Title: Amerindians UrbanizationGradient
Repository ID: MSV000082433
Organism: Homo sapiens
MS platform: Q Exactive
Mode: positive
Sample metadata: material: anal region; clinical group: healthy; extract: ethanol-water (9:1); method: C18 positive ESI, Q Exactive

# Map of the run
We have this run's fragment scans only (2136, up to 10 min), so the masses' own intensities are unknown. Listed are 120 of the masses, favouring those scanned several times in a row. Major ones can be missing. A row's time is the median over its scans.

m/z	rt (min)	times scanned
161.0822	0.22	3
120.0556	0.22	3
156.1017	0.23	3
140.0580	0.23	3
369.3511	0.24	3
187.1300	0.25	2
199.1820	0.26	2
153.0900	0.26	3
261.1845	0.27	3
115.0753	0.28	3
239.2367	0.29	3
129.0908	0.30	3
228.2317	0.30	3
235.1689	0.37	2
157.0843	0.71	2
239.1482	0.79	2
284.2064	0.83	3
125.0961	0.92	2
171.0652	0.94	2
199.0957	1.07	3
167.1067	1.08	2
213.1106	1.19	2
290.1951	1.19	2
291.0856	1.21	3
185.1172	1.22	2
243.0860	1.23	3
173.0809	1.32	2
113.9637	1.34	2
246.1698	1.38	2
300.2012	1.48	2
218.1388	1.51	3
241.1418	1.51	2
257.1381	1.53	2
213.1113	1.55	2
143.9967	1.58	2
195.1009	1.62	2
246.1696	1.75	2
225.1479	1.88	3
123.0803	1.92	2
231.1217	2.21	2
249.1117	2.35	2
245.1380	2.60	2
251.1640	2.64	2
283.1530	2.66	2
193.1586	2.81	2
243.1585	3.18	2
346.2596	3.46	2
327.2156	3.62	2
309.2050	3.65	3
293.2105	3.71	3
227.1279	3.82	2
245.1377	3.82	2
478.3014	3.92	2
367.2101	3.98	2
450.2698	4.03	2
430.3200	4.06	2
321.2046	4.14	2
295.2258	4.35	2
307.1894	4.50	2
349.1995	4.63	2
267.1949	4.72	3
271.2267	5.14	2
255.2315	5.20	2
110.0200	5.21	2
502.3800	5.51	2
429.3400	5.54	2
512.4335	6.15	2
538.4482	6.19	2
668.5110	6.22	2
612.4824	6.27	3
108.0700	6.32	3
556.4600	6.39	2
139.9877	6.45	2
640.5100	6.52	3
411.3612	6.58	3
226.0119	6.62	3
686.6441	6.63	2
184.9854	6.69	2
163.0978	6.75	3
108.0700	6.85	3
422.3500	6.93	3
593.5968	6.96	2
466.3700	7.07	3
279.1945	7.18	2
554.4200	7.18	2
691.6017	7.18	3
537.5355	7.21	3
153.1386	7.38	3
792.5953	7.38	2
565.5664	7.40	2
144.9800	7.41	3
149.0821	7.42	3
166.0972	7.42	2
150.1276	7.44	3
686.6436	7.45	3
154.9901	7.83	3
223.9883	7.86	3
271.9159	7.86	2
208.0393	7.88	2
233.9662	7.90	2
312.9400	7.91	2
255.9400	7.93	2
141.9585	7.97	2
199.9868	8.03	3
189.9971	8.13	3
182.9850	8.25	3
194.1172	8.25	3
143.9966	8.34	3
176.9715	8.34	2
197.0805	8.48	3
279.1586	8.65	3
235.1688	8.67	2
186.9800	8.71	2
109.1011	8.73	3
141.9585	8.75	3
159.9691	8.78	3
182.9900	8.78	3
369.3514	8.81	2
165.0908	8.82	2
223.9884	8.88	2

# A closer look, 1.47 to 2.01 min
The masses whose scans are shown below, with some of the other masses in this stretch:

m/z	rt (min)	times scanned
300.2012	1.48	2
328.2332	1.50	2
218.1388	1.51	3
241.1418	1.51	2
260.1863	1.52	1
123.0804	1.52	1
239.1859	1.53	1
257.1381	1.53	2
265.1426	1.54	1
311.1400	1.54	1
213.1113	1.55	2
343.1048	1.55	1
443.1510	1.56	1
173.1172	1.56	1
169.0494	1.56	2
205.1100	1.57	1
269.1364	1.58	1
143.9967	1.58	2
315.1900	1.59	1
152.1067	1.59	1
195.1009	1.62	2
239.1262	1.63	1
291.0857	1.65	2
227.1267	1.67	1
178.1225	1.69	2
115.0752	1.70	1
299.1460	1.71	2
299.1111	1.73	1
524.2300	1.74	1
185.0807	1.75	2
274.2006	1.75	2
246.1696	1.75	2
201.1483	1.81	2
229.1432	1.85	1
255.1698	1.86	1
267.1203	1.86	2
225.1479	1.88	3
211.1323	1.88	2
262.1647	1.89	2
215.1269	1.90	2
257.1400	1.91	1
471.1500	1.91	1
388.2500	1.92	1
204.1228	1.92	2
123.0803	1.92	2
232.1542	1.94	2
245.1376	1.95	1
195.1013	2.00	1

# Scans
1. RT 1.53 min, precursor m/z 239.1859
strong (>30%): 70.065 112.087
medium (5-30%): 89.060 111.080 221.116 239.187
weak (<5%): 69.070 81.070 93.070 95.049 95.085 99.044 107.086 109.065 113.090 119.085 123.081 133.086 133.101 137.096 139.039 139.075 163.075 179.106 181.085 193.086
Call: Tentative formulas, best first: C12H23N4O+, score 0.17. Fragments with one fitting formula: 70.065 C4H8N+.

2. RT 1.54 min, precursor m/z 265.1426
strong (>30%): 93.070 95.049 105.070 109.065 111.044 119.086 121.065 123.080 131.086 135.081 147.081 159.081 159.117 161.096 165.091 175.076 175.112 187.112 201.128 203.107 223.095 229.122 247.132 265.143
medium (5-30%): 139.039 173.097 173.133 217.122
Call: Assigned ions: 203.107 C13H15O2+, 187.112 C13H15O+, 175.076 C11H11O2+, 135.081 C9H11O+. C15H21O4+; most likely C15H20O4 as [M+H]+. No structure assigned.

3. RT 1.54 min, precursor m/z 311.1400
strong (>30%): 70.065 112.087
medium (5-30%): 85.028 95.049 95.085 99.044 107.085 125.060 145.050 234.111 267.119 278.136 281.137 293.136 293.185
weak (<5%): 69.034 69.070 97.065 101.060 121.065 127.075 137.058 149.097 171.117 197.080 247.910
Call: Fragments with one fitting formula: 112.087 C5H10N3+, 107.085 C8H11+, 95.049 C6H7O+, 85.028 C4H5O2+, 70.065 C4H8N+.

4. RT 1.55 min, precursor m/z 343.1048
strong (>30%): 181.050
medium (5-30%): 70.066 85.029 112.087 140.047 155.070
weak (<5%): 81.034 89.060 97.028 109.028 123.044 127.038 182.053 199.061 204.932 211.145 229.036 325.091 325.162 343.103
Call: Tentative formulas, best first: C14H20N2O6P+, score 0.46; C16H15N4O5+, score 0.11. Fragments with one fitting formula: 85.029 C4H5O2+, 70.066 C4H8N+.

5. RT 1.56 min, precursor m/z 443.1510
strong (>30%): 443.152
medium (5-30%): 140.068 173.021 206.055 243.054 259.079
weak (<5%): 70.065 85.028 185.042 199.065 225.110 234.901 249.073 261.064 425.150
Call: Fragments with one fitting formula: 85.028 C4H5O2+, 70.065 C4H8N+.

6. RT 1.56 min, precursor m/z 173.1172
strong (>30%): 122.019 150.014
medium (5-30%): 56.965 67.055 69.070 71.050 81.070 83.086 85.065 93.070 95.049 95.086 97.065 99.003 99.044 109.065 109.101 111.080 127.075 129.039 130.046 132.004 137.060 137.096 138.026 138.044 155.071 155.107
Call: Assigned product ions: 155.107 C9H15O2+, 109.101 C8H13+, 109.065 C7H9O+, 97.065 C6H9O+, 95.086 C7H11+, 81.070 C6H9+. C9H17O3+; most likely C9H16O3 as [M+H]+. No structure assigned. Some main peaks are unassigned, so the spectrum may be mixed.

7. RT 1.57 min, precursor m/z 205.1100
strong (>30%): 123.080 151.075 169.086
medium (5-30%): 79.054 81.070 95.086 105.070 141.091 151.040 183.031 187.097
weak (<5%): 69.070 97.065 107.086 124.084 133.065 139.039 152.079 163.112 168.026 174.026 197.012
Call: Fragments with one fitting formula: 95.086 C7H11+, 81.070 C6H9+.

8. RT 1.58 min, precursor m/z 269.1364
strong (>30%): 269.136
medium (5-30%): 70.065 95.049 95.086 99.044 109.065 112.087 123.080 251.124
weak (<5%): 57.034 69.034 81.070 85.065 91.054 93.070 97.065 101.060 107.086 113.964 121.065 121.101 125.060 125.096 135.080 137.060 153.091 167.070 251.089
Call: Tentative formulas, best first: C10H17N6O3+, score 0.44. Fragments with one fitting formula: 112.087 C5H10N3+, 99.044 C5H7O2+, 95.086 C7H11+, 81.070 C6H9+, 70.065 C4H8N+.

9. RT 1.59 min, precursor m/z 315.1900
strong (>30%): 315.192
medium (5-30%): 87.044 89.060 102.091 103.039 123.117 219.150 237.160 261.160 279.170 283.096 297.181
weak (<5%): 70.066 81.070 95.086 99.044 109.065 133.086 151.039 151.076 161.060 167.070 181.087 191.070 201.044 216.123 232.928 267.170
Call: C15H27N2O5+; most likely C15H26N2O5 as [M+H]+. No structure assigned. A better scan would help confirm this.

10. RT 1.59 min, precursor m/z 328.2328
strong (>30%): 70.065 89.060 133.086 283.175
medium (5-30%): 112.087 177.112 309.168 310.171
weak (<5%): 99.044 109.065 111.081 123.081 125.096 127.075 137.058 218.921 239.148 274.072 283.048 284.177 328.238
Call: Assigned ions: 283.175 C12H27O7+, 177.112 C8H17O4+, 109.065 C7H9O+, 89.060 C4H9O2+. Ion formula probably C14H34NO7+. Class: Organooxygen compounds.

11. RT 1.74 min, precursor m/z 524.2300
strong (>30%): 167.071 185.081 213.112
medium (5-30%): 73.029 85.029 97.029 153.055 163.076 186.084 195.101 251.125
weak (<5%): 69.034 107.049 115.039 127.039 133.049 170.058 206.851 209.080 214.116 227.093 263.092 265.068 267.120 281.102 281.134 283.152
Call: Peaks explained: 213.112 C11H17O4+, 195.101 C11H15O3+, 185.081 C9H13O4+, 167.071 C9H11O3+, 163.076 C10H11O2+, 153.055 C8H9O3+. C22H38NO13+; most likely C22H34O13 as [M+NH4]+. No structure assigned.

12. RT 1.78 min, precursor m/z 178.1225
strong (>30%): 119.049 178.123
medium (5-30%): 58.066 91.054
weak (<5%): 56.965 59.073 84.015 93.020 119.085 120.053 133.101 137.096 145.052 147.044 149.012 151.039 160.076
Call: Assigned product ions: 119.049 C8H7O+, 91.054 C7H7+, 58.066 C3H8N+. The ion is C11H16NO+.
Ranked candidates for C11H16NO [M]+: (2-formylphenyl)methyl-trimethylazanium, C[N+](C)(C)Cc1ccccc1C=O, p=16%; trimethyl(phenacyl)azanium, C[N+](C)(C)CC(=O)c1ccccc1, p=9%; (3-formylphenyl)methyl-trimethylazanium, C[N+](C)(C)Cc1cccc(C=O)c1, p=6%; something else, p=69%

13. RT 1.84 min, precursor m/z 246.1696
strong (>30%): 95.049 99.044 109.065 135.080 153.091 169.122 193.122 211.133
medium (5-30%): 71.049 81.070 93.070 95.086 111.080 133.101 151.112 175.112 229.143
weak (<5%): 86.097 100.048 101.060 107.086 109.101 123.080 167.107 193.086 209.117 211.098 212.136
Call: Assigned ions: 211.133 C12H19O3+, 99.044 C5H7O2+. The ion is C12H24NO4+.

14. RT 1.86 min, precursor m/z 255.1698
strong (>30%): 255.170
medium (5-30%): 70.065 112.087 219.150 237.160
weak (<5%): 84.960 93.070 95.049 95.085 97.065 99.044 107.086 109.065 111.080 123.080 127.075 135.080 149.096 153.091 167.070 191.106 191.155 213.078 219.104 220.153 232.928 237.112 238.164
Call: Assigned product ions: 237.160 C13H21N2O2+, 219.150 C13H19N2O+. The ion is C13H23N2O3+.

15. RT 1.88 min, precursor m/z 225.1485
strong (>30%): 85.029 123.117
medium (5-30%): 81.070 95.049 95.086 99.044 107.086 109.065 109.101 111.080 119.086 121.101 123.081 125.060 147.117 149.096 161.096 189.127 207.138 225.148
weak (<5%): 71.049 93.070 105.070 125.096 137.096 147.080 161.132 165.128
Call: Assigned product ions: 123.117 C9H15+, 85.029 C4H5O2+. The ion is C13H21O3+.

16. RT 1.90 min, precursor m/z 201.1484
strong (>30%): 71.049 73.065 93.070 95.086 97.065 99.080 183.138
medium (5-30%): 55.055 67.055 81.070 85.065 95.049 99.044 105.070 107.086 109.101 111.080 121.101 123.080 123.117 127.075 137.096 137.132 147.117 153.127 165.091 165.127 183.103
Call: Assigned ions: 99.080 C6H11O+, 97.065 C6H9O+. C11H21O3+; most likely C11H20O3 as [M+H]+. No structure assigned.

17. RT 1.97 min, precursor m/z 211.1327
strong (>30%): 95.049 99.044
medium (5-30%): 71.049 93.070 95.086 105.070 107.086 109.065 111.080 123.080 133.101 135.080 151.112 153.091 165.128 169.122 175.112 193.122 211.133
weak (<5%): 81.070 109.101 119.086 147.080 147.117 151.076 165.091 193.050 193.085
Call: Fragments: 169.122 C10H17O2+, 109.065 C7H9O+, 99.044 C5H7O2+, 95.049 C6H7O+. The ion is C12H19O3+.

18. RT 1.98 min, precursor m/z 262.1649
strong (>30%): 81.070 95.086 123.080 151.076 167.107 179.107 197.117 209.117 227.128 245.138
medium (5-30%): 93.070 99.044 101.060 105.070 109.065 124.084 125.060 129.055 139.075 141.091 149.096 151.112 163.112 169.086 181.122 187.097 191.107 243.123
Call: Fragments: 245.138 C12H21O5+, 227.128 C12H19O4+, 209.117 C12H17O3+, 167.107 C10H15O2+. The ion is C12H24NO5+.

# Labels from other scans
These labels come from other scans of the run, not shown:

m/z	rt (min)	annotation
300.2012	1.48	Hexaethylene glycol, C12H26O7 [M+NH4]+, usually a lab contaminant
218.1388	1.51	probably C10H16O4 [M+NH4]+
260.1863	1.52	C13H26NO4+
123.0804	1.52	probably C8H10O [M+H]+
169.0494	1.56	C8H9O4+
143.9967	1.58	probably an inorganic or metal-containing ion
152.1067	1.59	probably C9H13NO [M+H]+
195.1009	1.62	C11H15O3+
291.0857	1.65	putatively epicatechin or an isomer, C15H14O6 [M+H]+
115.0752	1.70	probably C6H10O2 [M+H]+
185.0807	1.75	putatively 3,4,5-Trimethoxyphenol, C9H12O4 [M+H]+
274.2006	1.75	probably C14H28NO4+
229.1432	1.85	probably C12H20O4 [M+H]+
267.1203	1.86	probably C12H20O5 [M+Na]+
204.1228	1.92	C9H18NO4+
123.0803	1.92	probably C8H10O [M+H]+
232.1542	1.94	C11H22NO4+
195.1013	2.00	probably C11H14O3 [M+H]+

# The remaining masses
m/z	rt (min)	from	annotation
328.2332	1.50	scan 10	tentatively C14H34NO7+
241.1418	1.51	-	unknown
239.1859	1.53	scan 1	unknown
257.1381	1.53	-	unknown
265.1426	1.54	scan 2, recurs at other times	probably C15H20O4 [M+H]+ (perhaps background, or a peak's tail)
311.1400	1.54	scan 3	unknown
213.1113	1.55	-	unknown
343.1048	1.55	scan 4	unknown
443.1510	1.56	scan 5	unknown
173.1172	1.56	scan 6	probably C9H16O3 [M+H]+ (the spectrum may be mixed)
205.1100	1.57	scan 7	unknown
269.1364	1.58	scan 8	unknown
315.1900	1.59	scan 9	probably C15H26N2O5 [M+H]+
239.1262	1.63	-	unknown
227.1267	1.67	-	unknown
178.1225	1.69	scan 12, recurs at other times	C11H16NO+ (perhaps background, or a peak's tail)
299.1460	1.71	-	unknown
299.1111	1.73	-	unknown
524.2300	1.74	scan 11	probably C22H34O13 [M+NH4]+
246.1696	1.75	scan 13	C12H24NO4+
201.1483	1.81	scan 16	probably C11H20O3 [M+H]+
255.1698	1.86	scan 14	C13H23N2O3+
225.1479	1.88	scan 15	C13H21O3+
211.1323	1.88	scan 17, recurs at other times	C12H19O3+ (perhaps background, or a peak's tail)
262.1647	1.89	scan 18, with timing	probably [M+NH4]+ of the molecule that gives 267.1203 (C12H20O5)
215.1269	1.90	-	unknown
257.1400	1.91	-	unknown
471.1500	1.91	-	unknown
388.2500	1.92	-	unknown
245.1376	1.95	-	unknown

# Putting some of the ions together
- At 1.86 min, 2 masses probably come from one molecule, C12H20O5: 267.1203 [M+Na]+ and 262.1647 [M+NH4]+.